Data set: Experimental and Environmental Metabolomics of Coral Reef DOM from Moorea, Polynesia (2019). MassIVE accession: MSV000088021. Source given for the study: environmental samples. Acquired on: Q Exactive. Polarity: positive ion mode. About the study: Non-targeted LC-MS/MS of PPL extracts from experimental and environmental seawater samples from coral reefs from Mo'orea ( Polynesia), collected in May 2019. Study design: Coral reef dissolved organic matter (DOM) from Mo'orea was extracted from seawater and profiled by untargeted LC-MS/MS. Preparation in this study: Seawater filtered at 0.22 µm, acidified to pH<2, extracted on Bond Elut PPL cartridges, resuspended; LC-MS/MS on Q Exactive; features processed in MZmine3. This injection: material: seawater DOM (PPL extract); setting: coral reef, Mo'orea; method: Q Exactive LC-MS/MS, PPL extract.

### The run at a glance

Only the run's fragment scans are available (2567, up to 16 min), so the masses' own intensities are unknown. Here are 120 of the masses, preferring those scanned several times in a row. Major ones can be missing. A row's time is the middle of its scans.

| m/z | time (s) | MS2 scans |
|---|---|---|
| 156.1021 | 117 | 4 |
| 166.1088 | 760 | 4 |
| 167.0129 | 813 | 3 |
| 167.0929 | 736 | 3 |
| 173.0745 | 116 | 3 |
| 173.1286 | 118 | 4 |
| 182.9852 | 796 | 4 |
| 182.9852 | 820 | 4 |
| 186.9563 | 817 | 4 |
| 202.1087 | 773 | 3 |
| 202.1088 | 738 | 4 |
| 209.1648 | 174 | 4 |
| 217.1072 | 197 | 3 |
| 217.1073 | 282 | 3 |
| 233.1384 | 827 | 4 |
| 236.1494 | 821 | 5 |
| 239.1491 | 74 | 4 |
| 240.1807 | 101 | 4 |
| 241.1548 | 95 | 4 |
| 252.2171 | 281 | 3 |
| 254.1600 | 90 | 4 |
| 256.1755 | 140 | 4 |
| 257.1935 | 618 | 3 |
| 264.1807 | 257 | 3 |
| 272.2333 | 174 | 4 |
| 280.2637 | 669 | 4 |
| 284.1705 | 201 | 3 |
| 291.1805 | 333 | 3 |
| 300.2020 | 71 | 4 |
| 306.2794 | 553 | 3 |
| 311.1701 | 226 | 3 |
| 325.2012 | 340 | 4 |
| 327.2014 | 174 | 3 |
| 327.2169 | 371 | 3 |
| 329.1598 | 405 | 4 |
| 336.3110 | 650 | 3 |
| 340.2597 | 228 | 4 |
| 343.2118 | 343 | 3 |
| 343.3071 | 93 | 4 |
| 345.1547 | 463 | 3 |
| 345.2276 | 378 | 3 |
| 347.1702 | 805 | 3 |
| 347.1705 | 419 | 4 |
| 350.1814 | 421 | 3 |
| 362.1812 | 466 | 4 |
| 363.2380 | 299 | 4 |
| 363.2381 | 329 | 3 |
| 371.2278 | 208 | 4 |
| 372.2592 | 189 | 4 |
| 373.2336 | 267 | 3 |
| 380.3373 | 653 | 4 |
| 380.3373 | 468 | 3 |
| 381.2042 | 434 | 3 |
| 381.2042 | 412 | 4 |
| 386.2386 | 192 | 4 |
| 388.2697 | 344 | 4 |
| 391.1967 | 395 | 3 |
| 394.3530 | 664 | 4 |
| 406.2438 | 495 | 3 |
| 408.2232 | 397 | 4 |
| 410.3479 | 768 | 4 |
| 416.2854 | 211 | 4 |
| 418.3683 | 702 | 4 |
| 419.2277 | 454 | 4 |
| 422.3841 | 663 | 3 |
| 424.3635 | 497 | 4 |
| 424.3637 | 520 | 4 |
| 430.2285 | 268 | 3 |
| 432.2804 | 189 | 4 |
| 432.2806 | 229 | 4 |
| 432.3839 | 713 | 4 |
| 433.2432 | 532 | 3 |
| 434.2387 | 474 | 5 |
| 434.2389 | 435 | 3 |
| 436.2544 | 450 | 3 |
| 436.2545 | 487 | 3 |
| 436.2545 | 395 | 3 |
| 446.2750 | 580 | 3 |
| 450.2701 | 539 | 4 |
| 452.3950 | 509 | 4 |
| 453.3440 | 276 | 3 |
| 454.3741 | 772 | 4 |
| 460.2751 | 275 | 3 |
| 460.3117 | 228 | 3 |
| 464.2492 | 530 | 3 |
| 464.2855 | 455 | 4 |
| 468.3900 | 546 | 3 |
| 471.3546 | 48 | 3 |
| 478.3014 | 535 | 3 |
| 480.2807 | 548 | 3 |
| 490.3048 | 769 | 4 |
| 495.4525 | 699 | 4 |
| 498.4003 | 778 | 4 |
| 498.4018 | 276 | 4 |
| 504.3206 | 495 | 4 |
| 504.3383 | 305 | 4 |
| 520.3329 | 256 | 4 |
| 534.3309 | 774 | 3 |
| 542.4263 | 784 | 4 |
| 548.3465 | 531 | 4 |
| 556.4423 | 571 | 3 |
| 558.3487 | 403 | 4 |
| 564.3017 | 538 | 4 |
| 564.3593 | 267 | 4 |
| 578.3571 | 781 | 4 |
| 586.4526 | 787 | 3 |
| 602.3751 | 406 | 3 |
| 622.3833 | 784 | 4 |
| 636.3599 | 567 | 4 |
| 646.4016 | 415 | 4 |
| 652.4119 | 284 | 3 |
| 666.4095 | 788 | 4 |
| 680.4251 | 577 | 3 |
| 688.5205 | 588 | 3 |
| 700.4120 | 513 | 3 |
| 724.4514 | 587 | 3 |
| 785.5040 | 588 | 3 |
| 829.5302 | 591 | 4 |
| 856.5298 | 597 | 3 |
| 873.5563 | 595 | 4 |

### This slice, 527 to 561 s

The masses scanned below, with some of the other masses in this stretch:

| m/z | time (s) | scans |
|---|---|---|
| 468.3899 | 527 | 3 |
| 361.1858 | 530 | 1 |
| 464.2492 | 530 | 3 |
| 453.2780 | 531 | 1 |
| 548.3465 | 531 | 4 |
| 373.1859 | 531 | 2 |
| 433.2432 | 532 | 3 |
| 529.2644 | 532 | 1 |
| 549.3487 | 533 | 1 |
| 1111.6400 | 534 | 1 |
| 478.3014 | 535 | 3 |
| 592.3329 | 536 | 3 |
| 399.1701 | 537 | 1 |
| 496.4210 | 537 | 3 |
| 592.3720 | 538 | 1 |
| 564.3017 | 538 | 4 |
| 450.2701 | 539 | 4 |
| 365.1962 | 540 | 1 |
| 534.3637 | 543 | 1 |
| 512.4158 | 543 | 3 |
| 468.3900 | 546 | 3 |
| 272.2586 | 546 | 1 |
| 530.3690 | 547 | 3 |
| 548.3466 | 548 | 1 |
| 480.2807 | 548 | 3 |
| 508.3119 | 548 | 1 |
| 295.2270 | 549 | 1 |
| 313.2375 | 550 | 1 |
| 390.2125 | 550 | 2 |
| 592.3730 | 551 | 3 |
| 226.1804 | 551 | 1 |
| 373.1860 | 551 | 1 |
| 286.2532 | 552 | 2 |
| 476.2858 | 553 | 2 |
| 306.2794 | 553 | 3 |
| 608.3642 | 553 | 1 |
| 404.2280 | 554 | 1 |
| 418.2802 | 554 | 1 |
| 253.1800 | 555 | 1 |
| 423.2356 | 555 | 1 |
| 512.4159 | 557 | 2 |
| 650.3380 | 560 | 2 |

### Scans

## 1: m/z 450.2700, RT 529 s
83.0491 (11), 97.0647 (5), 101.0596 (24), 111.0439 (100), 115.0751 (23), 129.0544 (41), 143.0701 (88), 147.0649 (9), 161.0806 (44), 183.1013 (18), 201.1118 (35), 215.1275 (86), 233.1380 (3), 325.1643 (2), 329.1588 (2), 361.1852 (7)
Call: Likely formula C21H36O9 ([M+NH4]+, ion C21H40NO9+).
Assigned peaks:
- 83.0491 C5H7O+
- 97.0647 C6H9O+
- 101.0596 C5H9O2+
- 111.0439 C6H7O2+
- 115.0751 C6H11O2+
- 129.0544 C6H9O3+
- 143.0701 C7H11O3+
- 147.0649 C6H11O4+
- 161.0806 C7H13O4+
- 183.1013 C10H15O3+
- 201.1118 C10H17O4+
- 215.1275 C11H19O4+
- 361.1852 C17H29O8+ (C4H11NO lost)

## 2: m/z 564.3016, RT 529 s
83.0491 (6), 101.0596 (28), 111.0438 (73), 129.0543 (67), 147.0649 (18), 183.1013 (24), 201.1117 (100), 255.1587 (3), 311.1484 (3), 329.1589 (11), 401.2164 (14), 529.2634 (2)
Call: Likely formula C26H42O12 ([M+NH4]+, ion C26H46NO12+).
Structure candidates for C26H42O12 [M+NH4]+, most likely first:
- O=C(O)CCCCC(=O)OCCCCOC(=O)CCCCC(=O)OCCCCOC(=O)CCCCC(=O)O (in silico) 0.18
- not listed 0.82
Assigned peaks:
- 83.0491 C5H7O+
- 101.0596 C5H9O2+
- 111.0438 C6H7O2+
- 129.0543 C6H9O3+
- 147.0649 C6H11O4+
- 183.1013 C10H15O3+
- 201.1117 C10H17O4+
- 329.1589 C16H25O7+
- 401.2164 C20H33O8+

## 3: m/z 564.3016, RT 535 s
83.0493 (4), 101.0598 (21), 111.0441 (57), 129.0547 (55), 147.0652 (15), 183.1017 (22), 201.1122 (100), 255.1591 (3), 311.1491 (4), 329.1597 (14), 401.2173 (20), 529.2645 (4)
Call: Ion formula C26H46NO12+; adduct and structure open. Class: Carboxylic acids and derivatives.
Assigned peaks:
- 83.0493 C5H7O+
- 101.0598 C5H9O2+
- 111.0441 C6H7O2+
- 129.0547 C6H9O3+
- 147.0652 C6H11O4+
- 183.1017 C10H15O3+
- 201.1122 C10H17O4+
- 329.1597 C16H25O7+
- 401.2173 C20H33O8+

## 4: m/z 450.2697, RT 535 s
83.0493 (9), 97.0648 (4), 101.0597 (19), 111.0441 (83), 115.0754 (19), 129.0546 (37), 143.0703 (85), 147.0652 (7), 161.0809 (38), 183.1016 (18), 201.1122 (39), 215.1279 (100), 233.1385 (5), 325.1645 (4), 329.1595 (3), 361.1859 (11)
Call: Likely formula C21H36O9 ([M+NH4]+, ion C21H40NO9+).
Assigned peaks:
- 83.0493 C5H7O+
- 101.0597 C5H9O2+
- 111.0441 C6H7O2+
- 115.0754 C6H11O2+
- 129.0546 C6H9O3+
- 143.0703 C7H11O3+
- 147.0652 C6H11O4+
- 161.0809 C7H13O4+
- 183.1016 C10H15O3+
- 201.1122 C10H17O4+
- 215.1279 C11H19O4+
- 233.1385 C11H21O5+
- 361.1859 C17H29O8+ (C4H11NO lost)

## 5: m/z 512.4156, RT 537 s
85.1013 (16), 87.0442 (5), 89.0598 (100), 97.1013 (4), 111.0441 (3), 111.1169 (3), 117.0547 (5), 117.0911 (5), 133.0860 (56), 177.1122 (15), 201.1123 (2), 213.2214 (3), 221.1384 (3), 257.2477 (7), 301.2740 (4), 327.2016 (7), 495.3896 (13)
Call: [M+NH4]+ of C26H54O8; probably Dodecylheptaglycol, CCCCCCCCCCCCOCCOCCOCCOCCOCCOCCOCCO or a near isomer. Class: Organooxygen compounds.
Assigned peaks:
- 85.1013 C6H13+
- 87.0442 C4H7O2+
- 89.0598 C4H9O2+
- 97.1013 C7H13+
- 117.0547 C5H9O3+
- 117.0911 C6H13O2+
- 177.1122 C8H17O4+
- 257.2477 C16H33O2+
- 327.2016 C14H31O8+
- 495.3896 C26H55O8+ (NH3 lost)

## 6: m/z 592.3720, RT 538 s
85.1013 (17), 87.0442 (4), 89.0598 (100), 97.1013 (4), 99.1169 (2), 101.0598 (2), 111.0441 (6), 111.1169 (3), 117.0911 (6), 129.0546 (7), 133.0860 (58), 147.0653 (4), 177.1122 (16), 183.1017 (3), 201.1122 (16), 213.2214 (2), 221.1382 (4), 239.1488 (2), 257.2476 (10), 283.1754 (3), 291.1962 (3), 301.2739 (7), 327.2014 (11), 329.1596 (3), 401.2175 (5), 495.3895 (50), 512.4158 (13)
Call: [M+NH4]+ of C26H54O11S; a weak lead is CCCCCCCCCCCCOCCOCCOCCOCCOCCOCCOCCOS(=O)(=O)O or something close to it.
Assigned peaks:
- 85.1013 C6H13+
- 87.0442 C4H7O2+
- 89.0598 C4H9O2+
- 97.1013 C7H13+
- 111.0441 C6H7O2+
- 117.0911 C6H13O2+
- 129.0546 C6H9O3+
- 177.1122 C8H17O4+
- 201.1122 C10H17O4+
- 257.2476 C16H33O2+
- 301.2739 C18H37O3+
- 327.2014 C14H31O8+
- 495.3895 C26H55O8+ (H3NO3S lost)

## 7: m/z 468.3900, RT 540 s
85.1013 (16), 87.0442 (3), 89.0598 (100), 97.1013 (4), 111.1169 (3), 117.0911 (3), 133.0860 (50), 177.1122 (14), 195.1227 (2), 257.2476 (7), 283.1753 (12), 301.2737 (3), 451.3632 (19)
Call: Likely formula C24H50O7 ([M+NH4]+, ion C24H54NO7+). Class: Organooxygen compounds.
Structure candidates for C24H50O7 [M+NH4]+, most likely first:
- Hexaethylene glycol monododecyl ether, CCCCCCCCCCCCOCCOCCOCCOCCOCCOCCO 0.38
- CCCCCCCCCCC(C)OCCOCCOCCOCCOCCOCCO (in silico) 0.05
- not listed 0.57
Assigned peaks:
- 85.1013 C6H13+
- 257.2476 C16H33O2+
- 283.1753 C12H27O7+
- 451.3632 C24H51O7+ (NH3 lost)

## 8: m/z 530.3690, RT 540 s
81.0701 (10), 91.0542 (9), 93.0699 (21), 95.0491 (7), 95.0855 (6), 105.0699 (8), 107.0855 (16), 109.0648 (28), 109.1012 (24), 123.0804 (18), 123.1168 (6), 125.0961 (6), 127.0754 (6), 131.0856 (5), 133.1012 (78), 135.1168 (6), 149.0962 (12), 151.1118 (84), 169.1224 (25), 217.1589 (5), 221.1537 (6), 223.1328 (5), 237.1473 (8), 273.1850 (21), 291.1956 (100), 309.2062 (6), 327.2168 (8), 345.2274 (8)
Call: Likely formula C28H48O8 ([M+NH4]+, ion C28H52NO8+).
Assigned peaks:
- 81.0701 C6H9+
- 91.0542 C7H7+
- 93.0699 C7H9+
- 95.0491 C6H7O+
- 95.0855 C7H11+
- 105.0699 C8H9+
- 107.0855 C8H11+
- 109.0648 C7H9O+
- 109.1012 C8H13+
- 123.0804 C8H11O+
- 123.1168 C9H15+
- 125.0961 C8H13O+
- 127.0754 C7H11O2+
- 131.0856 C10H11+
- 135.1168 C10H15+
- 149.0962 C10H13O+
- 151.1118 C10H15O+
- 169.1224 C10H17O2+
- 217.1589 C15H21O+
- 221.1537 C14H21O2+
- 223.1328 C13H19O3+
- 273.1850 C18H25O2+
- 291.1956 C18H27O3+
- 309.2062 C18H29O4+
- 327.2168 C18H31O5+
- 345.2274 C18H33O6+

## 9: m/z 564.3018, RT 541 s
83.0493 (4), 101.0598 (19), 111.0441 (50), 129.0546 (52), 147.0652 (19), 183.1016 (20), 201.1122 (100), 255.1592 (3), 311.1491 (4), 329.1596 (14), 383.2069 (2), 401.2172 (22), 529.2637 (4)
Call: Likely formula C26H42O12 ([M+NH4]+, ion C26H46NO12+). Class: Carboxylic acids and derivatives.
Structure candidates for C26H42O12 [M+NH4]+, most likely first:
- O=C(O)CCCCC(=O)OCCCCOC(=O)CCCCC(=O)OCCCCOC(=O)CCCCC(=O)O (in silico) 0.18
- not listed 0.82
Assigned peaks:
- 83.0493 C5H7O+
- 101.0598 C5H9O2+
- 111.0441 C6H7O2+
- 129.0546 C6H9O3+
- 147.0652 C6H11O4+
- 183.1016 C10H15O3+
- 201.1122 C10H17O4+
- 329.1596 C16H25O7+
- 401.2172 C20H33O8+
- 529.2637 C26H41O11+ (H2O + NH3 lost)

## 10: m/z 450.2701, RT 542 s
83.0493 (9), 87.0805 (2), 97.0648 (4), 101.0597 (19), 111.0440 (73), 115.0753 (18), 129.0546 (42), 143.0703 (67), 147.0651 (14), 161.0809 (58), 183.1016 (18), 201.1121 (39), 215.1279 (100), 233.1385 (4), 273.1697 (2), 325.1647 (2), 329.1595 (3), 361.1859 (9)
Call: Likely formula C21H36O9 ([M+NH4]+, ion C21H40NO9+).
Assigned peaks:
- 83.0493 C5H7O+
- 97.0648 C6H9O+
- 101.0597 C5H9O2+
- 111.0440 C6H7O2+
- 115.0753 C6H11O2+
- 129.0546 C6H9O3+
- 143.0703 C7H11O3+
- 147.0651 C6H11O4+
- 161.0809 C7H13O4+
- 183.1016 C10H15O3+
- 201.1121 C10H17O4+
- 215.1279 C11H19O4+
- 233.1385 C11H21O5+
- 361.1859 C17H29O8+ (C4H11NO lost)

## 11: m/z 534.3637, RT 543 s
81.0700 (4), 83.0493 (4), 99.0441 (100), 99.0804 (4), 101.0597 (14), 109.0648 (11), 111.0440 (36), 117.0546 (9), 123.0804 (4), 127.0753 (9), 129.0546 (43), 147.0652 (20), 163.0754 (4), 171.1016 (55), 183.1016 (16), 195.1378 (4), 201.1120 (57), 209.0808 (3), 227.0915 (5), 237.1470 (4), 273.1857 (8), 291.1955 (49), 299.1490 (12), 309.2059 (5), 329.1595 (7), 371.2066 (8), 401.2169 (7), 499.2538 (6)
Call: Tentative composition C27H52NO9+.
Assigned peaks:
- 81.0700 C6H9+
- 99.0441 C5H7O2+
- 101.0597 C5H9O2+
- 109.0648 C7H9O+
- 111.0440 C6H7O2+
- 117.0546 C5H9O3+
- 127.0753 C7H11O2+
- 129.0546 C6H9O3+
- 147.0652 C6H11O4+
- 171.1016 C9H15O3+
- 183.1016 C10H15O3+
- 201.1120 C10H17O4+
- 227.0915 C11H15O5+
- 273.1857 C18H25O2+
- 291.1955 C18H27O3+

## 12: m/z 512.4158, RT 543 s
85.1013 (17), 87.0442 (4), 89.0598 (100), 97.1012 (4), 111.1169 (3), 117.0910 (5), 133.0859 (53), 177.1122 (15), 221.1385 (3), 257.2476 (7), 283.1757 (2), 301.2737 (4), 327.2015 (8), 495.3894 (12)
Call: [M+NH4]+ of C26H54O8; probably Dodecylheptaglycol, CCCCCCCCCCCCOCCOCCOCCOCCOCCOCCOCCO or a near isomer. Class: Organooxygen compounds.
Assigned peaks:
- 85.1013 C6H13+
- 89.0598 C4H9O2+
- 97.1012 C7H13+
- 117.0910 C6H13O2+
- 177.1122 C8H17O4+
- 257.2476 C16H33O2+
- 327.2015 C14H31O8+
- 495.3894 C26H55O8+ (NH3 lost)

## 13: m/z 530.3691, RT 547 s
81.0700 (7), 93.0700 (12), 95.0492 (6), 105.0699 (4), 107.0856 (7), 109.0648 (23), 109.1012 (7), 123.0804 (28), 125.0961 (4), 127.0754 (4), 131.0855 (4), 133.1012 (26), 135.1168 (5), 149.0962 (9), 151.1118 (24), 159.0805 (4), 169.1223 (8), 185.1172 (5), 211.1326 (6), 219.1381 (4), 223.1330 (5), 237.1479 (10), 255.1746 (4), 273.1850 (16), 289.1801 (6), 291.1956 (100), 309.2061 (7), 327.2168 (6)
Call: Likely formula C28H48O8 ([M+NH4]+, ion C28H52NO8+).
Assigned peaks:
- 81.0700 C6H9+
- 93.0700 C7H9+
- 95.0492 C6H7O+
- 105.0699 C8H9+
- 107.0856 C8H11+
- 109.0648 C7H9O+
- 109.1012 C8H13+
- 123.0804 C8H11O+
- 125.0961 C8H13O+
- 127.0754 C7H11O2+
- 131.0855 C10H11+
- 135.1168 C10H15+
- 149.0962 C10H13O+
- 151.1118 C10H15O+
- 159.0805 C11H11O+
- 169.1223 C10H17O2+
- 185.1172 C10H17O3+
- 211.1326 C12H19O3+
- 219.1381 C14H19O2+
- 223.1330 C13H19O3+
- 237.1479 C14H21O3+
- 255.1746 C18H23O+
- 273.1850 C18H25O2+
- 289.1801 C18H25O3+
- 291.1956 C18H27O3+
- 309.2061 C18H29O4+
- 327.2168 C18H31O5+

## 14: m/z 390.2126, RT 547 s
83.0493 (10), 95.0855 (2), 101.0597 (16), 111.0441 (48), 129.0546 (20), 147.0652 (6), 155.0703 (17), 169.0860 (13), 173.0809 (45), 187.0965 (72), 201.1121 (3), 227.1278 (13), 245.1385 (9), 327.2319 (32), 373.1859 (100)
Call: Ion formula C18H32NO8+; adduct and structure open.
Assigned peaks:
- 83.0493 C5H7O+
- 101.0597 C5H9O2+
- 111.0441 C6H7O2+
- 129.0546 C6H9O3+
- 147.0652 C6H11O4+
- 155.0703 C8H11O3+
- 169.0860 C9H13O3+
- 173.0809 C8H13O4+
- 187.0965 C9H15O4+
- 227.1278 C12H19O4+
- 245.1385 C12H21O5+
- 373.1859 C18H29O8+ (NH3 lost)

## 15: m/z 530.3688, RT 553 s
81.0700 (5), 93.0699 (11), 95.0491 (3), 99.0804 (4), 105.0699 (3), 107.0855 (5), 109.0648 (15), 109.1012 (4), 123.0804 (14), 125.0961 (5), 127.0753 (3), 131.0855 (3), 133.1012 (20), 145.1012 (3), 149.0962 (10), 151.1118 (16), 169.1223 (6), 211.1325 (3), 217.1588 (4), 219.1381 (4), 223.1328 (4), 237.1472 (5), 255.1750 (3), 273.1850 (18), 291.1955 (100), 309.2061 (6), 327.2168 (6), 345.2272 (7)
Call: Likely formula C28H48O8 ([M+NH4]+, ion C28H52NO8+).
Assigned peaks:
- 81.0700 C6H9+
- 93.0699 C7H9+
- 107.0855 C8H11+
- 109.0648 C7H9O+
- 109.1012 C8H13+
- 123.0804 C8H11O+
- 125.0961 C8H13O+
- 149.0962 C10H13O+
- 151.1118 C10H15O+
- 169.1223 C10H17O2+
- 273.1850 C18H25O2+
- 291.1955 C18H27O3+
- 309.2061 C18H29O4+
- 327.2168 C18H31O5+
- 345.2272 C18H33O6+

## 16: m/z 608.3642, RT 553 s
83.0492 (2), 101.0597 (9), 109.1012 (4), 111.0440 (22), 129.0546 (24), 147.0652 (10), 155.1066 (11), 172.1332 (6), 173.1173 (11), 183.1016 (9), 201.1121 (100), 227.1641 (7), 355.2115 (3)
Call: Tentative composition C29H54NO12+. This ion alone may not settle the call.
Assigned peaks:
- 101.0597 C5H9O2+
- 109.1012 C8H13+
- 111.0440 C6H7O2+
- 129.0546 C6H9O3+
- 147.0652 C6H11O4+
- 155.1066 C9H15O2+
- 172.1332 C9H18NO2+
- 173.1173 C9H17O3+
- 183.1016 C10H15O3+
- 201.1121 C10H17O4+
- 227.1641 C13H23O3+

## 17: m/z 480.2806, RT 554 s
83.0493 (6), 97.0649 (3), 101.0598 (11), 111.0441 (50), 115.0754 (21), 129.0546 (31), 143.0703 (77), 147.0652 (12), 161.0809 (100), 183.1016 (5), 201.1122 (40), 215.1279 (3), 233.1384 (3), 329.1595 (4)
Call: Likely formula C22H38O10 ([M+NH4]+, ion C22H42NO10+).
Assigned peaks:
- 83.0493 C5H7O+
- 101.0598 C5H9O2+
- 111.0441 C6H7O2+
- 115.0754 C6H11O2+
- 129.0546 C6H9O3+
- 143.0703 C7H11O3+
- 147.0652 C6H11O4+
- 161.0809 C7H13O4+
- 183.1016 C10H15O3+
- 201.1122 C10H17O4+

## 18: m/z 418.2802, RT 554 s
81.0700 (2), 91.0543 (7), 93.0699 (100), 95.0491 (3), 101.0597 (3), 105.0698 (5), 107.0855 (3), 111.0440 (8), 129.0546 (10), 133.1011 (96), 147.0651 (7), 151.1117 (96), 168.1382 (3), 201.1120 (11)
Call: Ion formula C21H40NO7+; adduct and structure open.
Assigned peaks:
- 91.0543 C7H7+
- 93.0699 C7H9+
- 105.0698 C8H9+
- 111.0440 C6H7O2+
- 129.0546 C6H9O3+
- 147.0651 C6H11O4+
- 151.1117 C10H15O+
- 201.1120 C10H17O4+

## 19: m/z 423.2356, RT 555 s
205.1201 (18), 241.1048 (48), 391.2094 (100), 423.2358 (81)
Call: Likely formula C21H36O7 ([M+Na]+, ion C21H36NaO7+).
Assigned peaks:
- 205.1201 C11H18NaO2+
- 241.1048 C10H18NaO5+
- 391.2094 C20H32NaO6+ (CH4O lost)
- 423.2358 C21H36NaO7+ precursor

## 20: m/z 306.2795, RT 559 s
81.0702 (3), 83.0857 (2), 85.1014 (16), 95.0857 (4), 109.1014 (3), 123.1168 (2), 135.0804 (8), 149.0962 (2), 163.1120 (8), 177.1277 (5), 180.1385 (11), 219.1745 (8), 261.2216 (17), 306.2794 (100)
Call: Likely formula C20H35NO ([M+H]+, ion C20H36NO+).
Assigned peaks:
- 81.0702 C6H9+
- 83.0857 C6H11+
- 85.1014 C6H13+
- 95.0857 C7H11+
- 109.1014 C8H13+
- 123.1168 C9H15+
- 135.0804 C9H11O+
- 149.0962 C10H13O+
- 163.1120 C11H15O+
- 177.1277 C12H17O+
- 180.1385 C11H18NO+
- 219.1745 C15H23O+ (C5H13N lost)
- 261.2216 C18H29O+ (C2H7N lost)
- 306.2794 C20H36NO+ precursor

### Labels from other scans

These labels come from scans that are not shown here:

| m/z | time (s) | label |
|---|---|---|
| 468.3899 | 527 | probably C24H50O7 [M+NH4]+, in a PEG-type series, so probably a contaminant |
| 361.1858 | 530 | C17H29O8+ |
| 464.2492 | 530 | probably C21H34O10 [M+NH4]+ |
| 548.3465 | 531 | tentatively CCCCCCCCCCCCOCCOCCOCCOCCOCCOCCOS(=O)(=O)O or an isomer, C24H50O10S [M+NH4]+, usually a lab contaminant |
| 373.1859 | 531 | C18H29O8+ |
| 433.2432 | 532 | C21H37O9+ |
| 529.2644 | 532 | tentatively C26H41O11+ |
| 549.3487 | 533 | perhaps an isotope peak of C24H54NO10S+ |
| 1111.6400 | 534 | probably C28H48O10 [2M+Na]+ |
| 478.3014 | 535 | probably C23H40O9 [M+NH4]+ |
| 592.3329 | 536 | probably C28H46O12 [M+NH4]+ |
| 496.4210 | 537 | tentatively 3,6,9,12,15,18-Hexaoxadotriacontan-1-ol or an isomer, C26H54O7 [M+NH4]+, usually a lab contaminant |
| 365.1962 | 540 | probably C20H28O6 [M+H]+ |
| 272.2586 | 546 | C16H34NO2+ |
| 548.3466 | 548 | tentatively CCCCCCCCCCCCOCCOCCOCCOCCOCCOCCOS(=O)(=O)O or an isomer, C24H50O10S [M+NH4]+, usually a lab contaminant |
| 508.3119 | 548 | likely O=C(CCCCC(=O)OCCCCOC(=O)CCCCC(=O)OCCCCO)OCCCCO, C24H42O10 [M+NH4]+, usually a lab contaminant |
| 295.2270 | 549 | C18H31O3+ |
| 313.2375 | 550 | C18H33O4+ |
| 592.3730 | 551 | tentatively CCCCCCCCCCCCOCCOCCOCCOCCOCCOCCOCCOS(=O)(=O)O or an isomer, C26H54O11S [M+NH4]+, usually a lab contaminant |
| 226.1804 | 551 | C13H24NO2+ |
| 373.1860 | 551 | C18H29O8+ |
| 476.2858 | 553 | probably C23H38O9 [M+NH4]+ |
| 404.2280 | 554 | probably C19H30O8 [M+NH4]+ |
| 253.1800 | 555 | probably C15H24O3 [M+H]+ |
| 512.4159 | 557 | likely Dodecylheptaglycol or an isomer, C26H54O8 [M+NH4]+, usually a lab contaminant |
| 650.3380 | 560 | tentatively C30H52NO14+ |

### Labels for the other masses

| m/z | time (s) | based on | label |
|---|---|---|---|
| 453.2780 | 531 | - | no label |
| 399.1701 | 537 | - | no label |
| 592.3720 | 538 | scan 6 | tentatively CCCCCCCCCCCCOCCOCCOCCOCCOCCOCCOCCOS(=O)(=O)O or an isomer, C26H54O11S [M+NH4]+, usually a lab contaminant |
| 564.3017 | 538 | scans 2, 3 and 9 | probably C26H42O12 [M+NH4]+ |
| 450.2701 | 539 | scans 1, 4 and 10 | probably C21H36O9 [M+NH4]+ |
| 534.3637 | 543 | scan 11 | tentatively C27H52NO9+ |
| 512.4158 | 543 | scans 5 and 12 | likely Dodecylheptaglycol or an isomer, C26H54O8 [M+NH4]+, usually a lab contaminant |
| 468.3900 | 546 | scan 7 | probably C24H50O7 [M+NH4]+, in a PEG-type series, so probably a contaminant |
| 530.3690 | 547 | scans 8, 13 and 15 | probably C28H48O8 [M+NH4]+ |
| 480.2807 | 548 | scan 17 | probably C22H38O10 [M+NH4]+ |
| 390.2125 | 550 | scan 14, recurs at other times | C18H32NO8+ (perhaps background, or a peak's tail) |
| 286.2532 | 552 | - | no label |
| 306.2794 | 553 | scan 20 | probably C20H35NO [M+H]+ |
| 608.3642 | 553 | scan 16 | tentatively C29H54NO12+ |
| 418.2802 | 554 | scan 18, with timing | probably [M+NH4]+ of the molecule that gives 423.2356 (C21H36O7) |
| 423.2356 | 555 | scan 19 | probably C21H36O7 [M+Na]+ |

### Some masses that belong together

- At 555 s, 2 masses probably come from one molecule, C21H36O7: 423.2356 [M+Na]+ and 418.2802 [M+NH4]+.